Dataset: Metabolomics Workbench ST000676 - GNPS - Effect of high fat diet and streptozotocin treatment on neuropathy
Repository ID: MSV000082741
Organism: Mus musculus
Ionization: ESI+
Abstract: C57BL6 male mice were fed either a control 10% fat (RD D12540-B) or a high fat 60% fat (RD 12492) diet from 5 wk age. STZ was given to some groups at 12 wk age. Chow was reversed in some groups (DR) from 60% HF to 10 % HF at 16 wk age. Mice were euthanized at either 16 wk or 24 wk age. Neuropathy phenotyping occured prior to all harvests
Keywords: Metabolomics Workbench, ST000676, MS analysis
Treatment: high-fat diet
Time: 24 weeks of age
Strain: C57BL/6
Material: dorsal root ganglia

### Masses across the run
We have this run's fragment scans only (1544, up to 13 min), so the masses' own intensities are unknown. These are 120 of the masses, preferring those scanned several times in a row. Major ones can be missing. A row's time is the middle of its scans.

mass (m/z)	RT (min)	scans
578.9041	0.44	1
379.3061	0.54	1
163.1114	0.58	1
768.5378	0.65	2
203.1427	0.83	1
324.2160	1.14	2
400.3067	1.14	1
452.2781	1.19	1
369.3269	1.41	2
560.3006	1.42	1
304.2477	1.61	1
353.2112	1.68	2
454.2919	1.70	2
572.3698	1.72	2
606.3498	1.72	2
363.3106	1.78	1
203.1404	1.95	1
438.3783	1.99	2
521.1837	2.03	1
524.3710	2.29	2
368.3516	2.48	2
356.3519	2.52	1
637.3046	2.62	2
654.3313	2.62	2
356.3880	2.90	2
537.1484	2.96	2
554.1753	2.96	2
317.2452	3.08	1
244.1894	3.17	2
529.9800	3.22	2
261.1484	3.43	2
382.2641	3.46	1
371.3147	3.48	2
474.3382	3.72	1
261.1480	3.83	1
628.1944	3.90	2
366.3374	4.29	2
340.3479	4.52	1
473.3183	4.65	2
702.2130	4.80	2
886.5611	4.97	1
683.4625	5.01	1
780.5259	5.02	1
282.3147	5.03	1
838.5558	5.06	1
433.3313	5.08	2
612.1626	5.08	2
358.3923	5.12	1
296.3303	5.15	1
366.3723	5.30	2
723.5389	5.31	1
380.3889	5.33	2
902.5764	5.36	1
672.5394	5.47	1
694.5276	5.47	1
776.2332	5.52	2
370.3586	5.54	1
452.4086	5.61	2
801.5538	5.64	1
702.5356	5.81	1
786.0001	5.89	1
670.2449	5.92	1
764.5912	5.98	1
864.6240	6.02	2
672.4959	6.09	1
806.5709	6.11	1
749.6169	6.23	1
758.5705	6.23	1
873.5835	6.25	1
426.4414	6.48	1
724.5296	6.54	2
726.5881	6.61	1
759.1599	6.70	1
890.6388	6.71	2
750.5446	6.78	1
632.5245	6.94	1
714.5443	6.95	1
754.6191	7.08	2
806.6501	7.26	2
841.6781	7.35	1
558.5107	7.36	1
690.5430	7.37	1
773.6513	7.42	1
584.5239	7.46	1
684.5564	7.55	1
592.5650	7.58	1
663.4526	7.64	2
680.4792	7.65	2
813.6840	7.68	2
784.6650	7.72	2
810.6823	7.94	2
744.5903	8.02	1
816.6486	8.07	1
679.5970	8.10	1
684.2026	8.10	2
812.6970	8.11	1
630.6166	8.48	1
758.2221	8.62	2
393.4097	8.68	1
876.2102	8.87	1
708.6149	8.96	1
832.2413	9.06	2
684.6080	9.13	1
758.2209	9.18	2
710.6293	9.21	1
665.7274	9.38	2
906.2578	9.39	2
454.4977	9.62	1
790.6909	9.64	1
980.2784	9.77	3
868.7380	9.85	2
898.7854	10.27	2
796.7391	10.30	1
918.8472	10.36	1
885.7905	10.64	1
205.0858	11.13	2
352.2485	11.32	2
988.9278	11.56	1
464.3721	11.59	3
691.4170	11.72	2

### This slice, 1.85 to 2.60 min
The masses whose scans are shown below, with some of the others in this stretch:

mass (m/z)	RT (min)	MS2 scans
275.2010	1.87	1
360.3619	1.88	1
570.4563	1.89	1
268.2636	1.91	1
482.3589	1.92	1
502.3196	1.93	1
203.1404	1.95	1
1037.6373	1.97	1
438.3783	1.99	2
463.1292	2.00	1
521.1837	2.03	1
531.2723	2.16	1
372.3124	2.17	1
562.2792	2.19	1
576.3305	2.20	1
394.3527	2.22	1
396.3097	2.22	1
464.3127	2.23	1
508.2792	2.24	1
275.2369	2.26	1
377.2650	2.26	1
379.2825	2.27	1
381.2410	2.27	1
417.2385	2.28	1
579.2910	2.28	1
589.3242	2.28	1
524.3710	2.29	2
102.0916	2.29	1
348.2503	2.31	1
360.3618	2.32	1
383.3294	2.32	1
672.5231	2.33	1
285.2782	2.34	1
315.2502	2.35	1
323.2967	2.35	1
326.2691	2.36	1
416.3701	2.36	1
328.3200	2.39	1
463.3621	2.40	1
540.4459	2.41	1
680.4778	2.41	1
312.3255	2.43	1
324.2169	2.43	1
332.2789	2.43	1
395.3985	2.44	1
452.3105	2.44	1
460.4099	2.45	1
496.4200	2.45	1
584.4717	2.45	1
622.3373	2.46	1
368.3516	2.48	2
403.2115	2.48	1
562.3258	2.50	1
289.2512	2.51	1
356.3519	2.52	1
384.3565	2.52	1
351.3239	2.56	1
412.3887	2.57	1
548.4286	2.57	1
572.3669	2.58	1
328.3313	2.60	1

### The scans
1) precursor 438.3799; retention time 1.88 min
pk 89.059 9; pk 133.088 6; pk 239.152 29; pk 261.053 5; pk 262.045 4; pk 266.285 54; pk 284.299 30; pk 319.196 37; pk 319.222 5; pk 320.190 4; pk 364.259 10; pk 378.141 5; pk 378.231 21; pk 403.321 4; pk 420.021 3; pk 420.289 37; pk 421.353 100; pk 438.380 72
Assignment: Composition C23H52NO6+; not identified further. This scan alone may not settle the call.

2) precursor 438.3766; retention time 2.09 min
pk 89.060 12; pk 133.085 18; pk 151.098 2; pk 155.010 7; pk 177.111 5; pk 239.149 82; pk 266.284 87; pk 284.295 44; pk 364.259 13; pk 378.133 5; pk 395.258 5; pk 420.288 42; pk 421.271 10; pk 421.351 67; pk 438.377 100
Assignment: Composition C23H52NO6+; not identified further. This scan alone may not settle the call.

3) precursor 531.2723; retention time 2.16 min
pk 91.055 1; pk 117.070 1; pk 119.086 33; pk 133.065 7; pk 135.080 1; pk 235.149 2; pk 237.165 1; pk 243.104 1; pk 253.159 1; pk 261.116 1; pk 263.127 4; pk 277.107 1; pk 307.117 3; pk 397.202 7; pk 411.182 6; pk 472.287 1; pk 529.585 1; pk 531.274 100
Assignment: Ion formula probably C33H39O6+. Another ion of the same compound would help confirm this.
Assigned peaks: 531.274 precursor; 411.182 C24H27O6+; 397.202 C24H29O5+; 307.117 C16H19O6+; 263.127 C15H19O4+; 235.149 C18H19+; 133.065 C9H9O+; 119.086 C9H11+

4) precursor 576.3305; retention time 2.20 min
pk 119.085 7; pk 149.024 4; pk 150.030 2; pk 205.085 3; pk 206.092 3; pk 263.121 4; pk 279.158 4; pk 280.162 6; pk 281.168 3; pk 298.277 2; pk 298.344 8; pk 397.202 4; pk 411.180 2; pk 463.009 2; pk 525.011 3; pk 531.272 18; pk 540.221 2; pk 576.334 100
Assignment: Precursor loses C2H7N to 531.272. Small ions: 119.085 C9H11+.

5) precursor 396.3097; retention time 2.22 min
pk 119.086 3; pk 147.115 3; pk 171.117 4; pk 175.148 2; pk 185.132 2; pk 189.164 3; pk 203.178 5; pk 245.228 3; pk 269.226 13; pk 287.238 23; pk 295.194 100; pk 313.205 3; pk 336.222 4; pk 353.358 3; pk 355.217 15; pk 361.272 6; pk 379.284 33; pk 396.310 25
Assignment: Composition C23H42NO4+; not identified further. Some main peaks are unassigned, so the spectrum may be mixed.

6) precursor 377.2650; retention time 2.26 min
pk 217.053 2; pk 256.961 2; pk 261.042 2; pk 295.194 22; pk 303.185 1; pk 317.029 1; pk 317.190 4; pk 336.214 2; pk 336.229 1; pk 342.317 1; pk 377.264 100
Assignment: Composition C21H38NaO4+; not identified further. Another ion of the same compound would help confirm this.

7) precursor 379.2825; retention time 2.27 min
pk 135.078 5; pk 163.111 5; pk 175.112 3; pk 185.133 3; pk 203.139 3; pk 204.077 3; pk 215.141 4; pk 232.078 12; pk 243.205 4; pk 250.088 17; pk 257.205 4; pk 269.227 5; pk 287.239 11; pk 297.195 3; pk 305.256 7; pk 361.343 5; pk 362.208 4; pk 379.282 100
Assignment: Composition C23H39O4+; not identified further. This scan alone may not settle the call.

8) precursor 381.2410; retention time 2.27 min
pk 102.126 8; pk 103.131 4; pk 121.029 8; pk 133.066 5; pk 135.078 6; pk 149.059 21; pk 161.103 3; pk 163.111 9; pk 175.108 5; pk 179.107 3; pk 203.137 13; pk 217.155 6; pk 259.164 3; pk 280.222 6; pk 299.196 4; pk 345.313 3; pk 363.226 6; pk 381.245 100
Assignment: Ion formula probably C25H33O3+.

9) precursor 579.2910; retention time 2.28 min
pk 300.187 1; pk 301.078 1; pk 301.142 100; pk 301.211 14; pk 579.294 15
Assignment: Composition C32H44NaO8+; not identified further. This scan alone may not settle the call.

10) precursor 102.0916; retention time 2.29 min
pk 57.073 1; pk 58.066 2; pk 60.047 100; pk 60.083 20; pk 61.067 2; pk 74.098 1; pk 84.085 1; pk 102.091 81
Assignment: Ion formula probably C5H12NO+.

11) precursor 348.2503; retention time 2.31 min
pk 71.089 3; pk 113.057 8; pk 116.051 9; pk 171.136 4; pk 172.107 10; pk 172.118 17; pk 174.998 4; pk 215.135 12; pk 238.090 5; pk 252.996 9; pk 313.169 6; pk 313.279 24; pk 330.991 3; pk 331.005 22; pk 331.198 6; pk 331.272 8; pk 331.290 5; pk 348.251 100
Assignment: Ion formula probably C19H35NNaO3+. Another ion of the same compound would help confirm this.

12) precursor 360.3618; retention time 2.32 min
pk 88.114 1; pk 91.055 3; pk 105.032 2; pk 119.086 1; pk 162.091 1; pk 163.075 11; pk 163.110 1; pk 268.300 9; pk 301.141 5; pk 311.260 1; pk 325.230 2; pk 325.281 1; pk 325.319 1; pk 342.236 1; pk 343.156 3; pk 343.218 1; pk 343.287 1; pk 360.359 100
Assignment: Small ions: 119.086 C9H11+, 91.055 C7H7+. Often a marker: 91.055 (benzyl or tropylium); isomers are possible.

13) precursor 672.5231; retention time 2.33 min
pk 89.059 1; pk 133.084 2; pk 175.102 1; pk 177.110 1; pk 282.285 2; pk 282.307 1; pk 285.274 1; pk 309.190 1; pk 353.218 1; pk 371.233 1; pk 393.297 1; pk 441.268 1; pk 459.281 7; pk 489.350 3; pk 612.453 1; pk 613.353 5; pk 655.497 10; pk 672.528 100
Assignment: Likely formula C34H70O11 ([M+NH4]+, ion C34H74NO11+). Class: Organooxygen compounds. This scan alone may not settle the call.
Structure candidates for C34H70O11 [M+NH4]+, most likely first: CCCCCCCCCCCCCCOCCOCCOCCOCCOCCOCCOCCOCCOCCOCCO 33%; not listed 67%
Assigned peaks: 672.528 precursor; 655.497 C34H71O11+; 459.281 C20H43O11+; 353.218 C16H33O8+; 309.190 C14H29O7+; 89.059 C4H9O2+

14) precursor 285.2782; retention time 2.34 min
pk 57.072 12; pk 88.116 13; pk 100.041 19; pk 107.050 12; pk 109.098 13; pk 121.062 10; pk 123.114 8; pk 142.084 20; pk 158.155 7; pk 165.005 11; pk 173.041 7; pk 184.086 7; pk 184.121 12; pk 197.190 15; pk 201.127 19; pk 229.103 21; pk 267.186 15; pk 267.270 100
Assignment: Composition C18H37O2+; not identified further.

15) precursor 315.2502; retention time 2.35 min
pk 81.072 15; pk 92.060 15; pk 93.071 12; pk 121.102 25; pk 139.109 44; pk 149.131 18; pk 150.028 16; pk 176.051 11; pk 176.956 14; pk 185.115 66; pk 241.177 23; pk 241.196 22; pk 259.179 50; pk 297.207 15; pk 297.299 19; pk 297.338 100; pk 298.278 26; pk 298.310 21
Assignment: Composition C18H35O4+; not identified further. This scan alone may not settle the call.

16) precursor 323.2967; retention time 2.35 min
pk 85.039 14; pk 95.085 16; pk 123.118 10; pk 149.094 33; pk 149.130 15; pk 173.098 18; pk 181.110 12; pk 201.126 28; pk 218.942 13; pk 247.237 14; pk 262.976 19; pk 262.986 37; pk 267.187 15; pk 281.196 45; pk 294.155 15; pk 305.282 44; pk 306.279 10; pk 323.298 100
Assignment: Small ions: 85.039 C3H5N2O+.

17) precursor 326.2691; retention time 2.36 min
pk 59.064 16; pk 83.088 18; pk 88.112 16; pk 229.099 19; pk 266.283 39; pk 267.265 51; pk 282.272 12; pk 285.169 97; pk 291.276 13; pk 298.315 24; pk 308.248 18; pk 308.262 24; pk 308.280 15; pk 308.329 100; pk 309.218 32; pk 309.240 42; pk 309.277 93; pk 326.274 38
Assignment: Ion formula probably C19H36NO3+.

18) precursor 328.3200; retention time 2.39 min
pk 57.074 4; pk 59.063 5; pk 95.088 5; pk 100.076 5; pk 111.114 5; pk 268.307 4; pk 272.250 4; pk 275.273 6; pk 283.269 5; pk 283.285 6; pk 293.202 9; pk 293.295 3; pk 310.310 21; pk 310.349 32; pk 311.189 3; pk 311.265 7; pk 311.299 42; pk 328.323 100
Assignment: Composition C20H42NO2+; not identified further.

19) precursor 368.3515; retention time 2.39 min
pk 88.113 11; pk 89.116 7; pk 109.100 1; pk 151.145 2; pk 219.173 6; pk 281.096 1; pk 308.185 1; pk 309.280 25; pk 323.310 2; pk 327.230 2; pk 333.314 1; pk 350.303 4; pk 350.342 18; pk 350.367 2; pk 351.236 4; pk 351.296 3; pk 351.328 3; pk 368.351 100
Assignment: Ion formula probably C23H46NO2+. This scan alone may not settle the call.
Assigned peaks: 368.351 precursor; 351.328 C23H43O2+; 350.342 C23H44NO+; 333.314 C23H41O+; 309.280 C20H37O2+; 109.100 C8H13+; 88.113 C5H14N+

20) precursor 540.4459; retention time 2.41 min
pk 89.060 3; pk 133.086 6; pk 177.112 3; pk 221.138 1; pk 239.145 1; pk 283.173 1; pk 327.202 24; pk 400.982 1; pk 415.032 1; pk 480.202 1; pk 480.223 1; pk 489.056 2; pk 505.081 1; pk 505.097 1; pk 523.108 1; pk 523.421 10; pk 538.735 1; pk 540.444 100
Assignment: Likely formula C28H58O8 ([M+NH4]+, ion C28H62NO8+).
Structure candidates for C28H58O8 [M+NH4]+, most likely first: CCCCCCCCCCCCCCOCCOCCOCCOCCOCCOCCOCCO 26%; CCCCCCCCCCCCC(C)OCCOCCOCCOCCOCCOCCOCCO (in silico) 6%; not listed 68%
Assigned peaks: 540.444 precursor; 523.421 C28H59O8+; 327.202 C14H31O8+; 283.173 C12H27O7+

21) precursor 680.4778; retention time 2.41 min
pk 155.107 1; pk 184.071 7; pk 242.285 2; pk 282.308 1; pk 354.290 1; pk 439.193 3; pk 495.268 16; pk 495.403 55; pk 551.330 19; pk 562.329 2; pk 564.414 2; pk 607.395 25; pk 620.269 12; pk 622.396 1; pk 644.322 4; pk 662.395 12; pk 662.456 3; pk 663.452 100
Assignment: [M+NH4]+ of C42H63O4P; probably Tris(2,4-di-tert-butylphenyl)phosphate, CC(C)(C)c1ccc(OP(=O)(Oc2ccc(C(C)(C)C)cc2C(C)(C)C)Oc2ccc(C(C)(C)C)cc2C(C)(C)C)c(C(C)(C)C)c1 or a near isomer. Class: Organic phosphoric acids and derivatives.
Structure candidates for C42H63O4P [M+NH4]+, most likely first: Tris(2,4-di-tert-butylphenyl)phosphate, CC(C)(C)c1ccc(OP(=O)(Oc2ccc(C(C)(C)C)cc2C(C)(C)C)Oc2ccc(C(C)(C)C)cc2C(C)(C)C)c(C(C)(C)C)c1 34%; not listed 66%
Assigned peaks: 663.452 C42H64O4P+; 607.395 C38H56O4P+; 551.330 C34H48O4P+; 495.268 C30H40O4P+

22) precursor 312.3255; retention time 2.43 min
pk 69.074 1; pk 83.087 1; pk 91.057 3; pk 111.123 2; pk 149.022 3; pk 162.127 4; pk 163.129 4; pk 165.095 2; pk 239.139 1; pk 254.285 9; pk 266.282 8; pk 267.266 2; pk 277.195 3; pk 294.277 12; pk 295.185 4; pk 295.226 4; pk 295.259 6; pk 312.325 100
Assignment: Ion formula probably C20H42NO+.

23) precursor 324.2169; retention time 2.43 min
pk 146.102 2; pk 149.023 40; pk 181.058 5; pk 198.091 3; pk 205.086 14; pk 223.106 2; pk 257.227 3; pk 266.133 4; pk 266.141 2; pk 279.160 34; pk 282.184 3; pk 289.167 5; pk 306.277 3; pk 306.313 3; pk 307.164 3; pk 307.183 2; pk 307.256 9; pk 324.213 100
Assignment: Precursor loses C2H7N to 279.160. Formula candidates: C18H30NO4+, score 0.29.

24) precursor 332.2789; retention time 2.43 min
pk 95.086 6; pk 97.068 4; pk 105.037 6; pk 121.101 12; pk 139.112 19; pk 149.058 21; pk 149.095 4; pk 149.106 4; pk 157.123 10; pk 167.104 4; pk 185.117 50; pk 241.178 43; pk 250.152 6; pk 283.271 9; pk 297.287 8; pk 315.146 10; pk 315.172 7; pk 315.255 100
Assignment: Ion formula probably C18H38NO4+. Another ion of the same compound would help confirm this.
Assigned peaks: 315.255 C18H35O4+; 157.123 C9H17O2+; 139.112 C9H15O+; 121.101 C9H13+; 95.086 C7H11+

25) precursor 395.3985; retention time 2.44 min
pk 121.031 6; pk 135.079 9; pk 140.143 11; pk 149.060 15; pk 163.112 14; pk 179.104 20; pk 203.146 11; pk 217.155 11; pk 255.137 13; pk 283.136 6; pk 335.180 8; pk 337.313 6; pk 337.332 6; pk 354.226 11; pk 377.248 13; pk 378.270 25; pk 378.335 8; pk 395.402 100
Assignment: Ion formula probably C25H51N2O+. This scan alone may not settle the call.

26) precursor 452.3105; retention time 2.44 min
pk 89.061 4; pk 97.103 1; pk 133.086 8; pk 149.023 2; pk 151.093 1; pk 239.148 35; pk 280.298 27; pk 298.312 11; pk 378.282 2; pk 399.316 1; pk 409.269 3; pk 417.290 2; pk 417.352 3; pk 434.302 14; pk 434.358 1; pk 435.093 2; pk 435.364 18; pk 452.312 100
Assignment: Ion formula probably C22H47NO6P+. This scan alone may not settle the call.

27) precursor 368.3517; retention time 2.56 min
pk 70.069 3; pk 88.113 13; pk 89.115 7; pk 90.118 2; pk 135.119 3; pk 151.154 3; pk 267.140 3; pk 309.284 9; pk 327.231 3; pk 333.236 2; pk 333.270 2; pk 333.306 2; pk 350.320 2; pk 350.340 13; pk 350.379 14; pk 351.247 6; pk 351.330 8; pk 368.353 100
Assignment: Composition C23H46NO2+; not identified further.

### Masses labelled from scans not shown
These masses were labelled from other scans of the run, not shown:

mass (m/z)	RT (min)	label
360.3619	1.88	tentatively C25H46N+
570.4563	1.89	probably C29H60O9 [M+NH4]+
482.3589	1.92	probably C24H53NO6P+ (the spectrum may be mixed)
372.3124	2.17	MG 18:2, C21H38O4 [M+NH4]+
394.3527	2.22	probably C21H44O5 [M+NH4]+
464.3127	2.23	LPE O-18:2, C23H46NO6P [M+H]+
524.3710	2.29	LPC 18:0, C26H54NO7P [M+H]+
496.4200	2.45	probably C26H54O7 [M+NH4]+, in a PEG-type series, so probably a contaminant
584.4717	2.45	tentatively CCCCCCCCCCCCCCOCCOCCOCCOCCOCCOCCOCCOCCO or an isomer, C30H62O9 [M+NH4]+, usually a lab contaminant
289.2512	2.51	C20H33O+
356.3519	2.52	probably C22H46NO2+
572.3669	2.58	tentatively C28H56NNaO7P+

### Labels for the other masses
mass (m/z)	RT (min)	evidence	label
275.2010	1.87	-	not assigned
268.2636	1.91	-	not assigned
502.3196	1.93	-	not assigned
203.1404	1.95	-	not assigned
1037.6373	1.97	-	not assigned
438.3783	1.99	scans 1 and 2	probably C23H52NO6+
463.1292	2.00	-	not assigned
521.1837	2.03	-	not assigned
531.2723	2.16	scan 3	tentatively C33H39O6+
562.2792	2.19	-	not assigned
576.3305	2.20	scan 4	not assigned
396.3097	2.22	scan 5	probably C23H42NO4+ (the spectrum may be mixed)
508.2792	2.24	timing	probably [M+2Na-H]+ of the molecule that gives 464.3127 (LPE O-18:2)
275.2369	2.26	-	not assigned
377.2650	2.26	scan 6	probably C21H38NaO4+
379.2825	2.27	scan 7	probably C23H39O4+
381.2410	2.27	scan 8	tentatively C25H33O3+
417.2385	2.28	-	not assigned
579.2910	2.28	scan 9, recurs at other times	probably C32H44NaO8+ (perhaps background, or a peak's tail)
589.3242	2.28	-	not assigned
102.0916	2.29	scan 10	tentatively C5H12NO+
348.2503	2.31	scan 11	tentatively C19H35NNaO3+
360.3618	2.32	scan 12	not assigned
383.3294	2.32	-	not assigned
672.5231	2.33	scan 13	probably C34H70O11 [M+NH4]+
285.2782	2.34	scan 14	probably C18H37O2+
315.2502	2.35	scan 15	probably C18H35O4+
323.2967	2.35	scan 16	not assigned
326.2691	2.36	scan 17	tentatively C19H36NO3+
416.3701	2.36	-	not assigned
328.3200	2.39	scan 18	probably C20H42NO2+
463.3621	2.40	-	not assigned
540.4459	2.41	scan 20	probably C28H58O8 [M+NH4]+, in a PEG-type series, so probably a contaminant
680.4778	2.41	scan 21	likely Tris(2,4-di-tert-butylphenyl)phosphate or an isomer, C42H63O4P [M+NH4]+, usually a lab contaminant
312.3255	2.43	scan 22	tentatively C20H42NO+
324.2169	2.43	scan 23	not assigned
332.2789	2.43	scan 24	tentatively C18H38NO4+
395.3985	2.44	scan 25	tentatively C25H51N2O+
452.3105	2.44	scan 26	tentatively C22H47NO6P+
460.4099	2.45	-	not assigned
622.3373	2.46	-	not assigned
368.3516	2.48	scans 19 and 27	tentatively C23H46NO2+
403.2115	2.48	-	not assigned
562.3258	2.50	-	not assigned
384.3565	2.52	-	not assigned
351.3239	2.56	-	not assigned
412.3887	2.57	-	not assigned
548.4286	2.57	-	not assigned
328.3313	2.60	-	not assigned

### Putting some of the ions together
- At 2.23 min, 2 masses probably come from one molecule, LPE O-18:2 (C23H46NO6P): 464.3127 [M+H]+ and 508.2792 [M+2Na-H]+.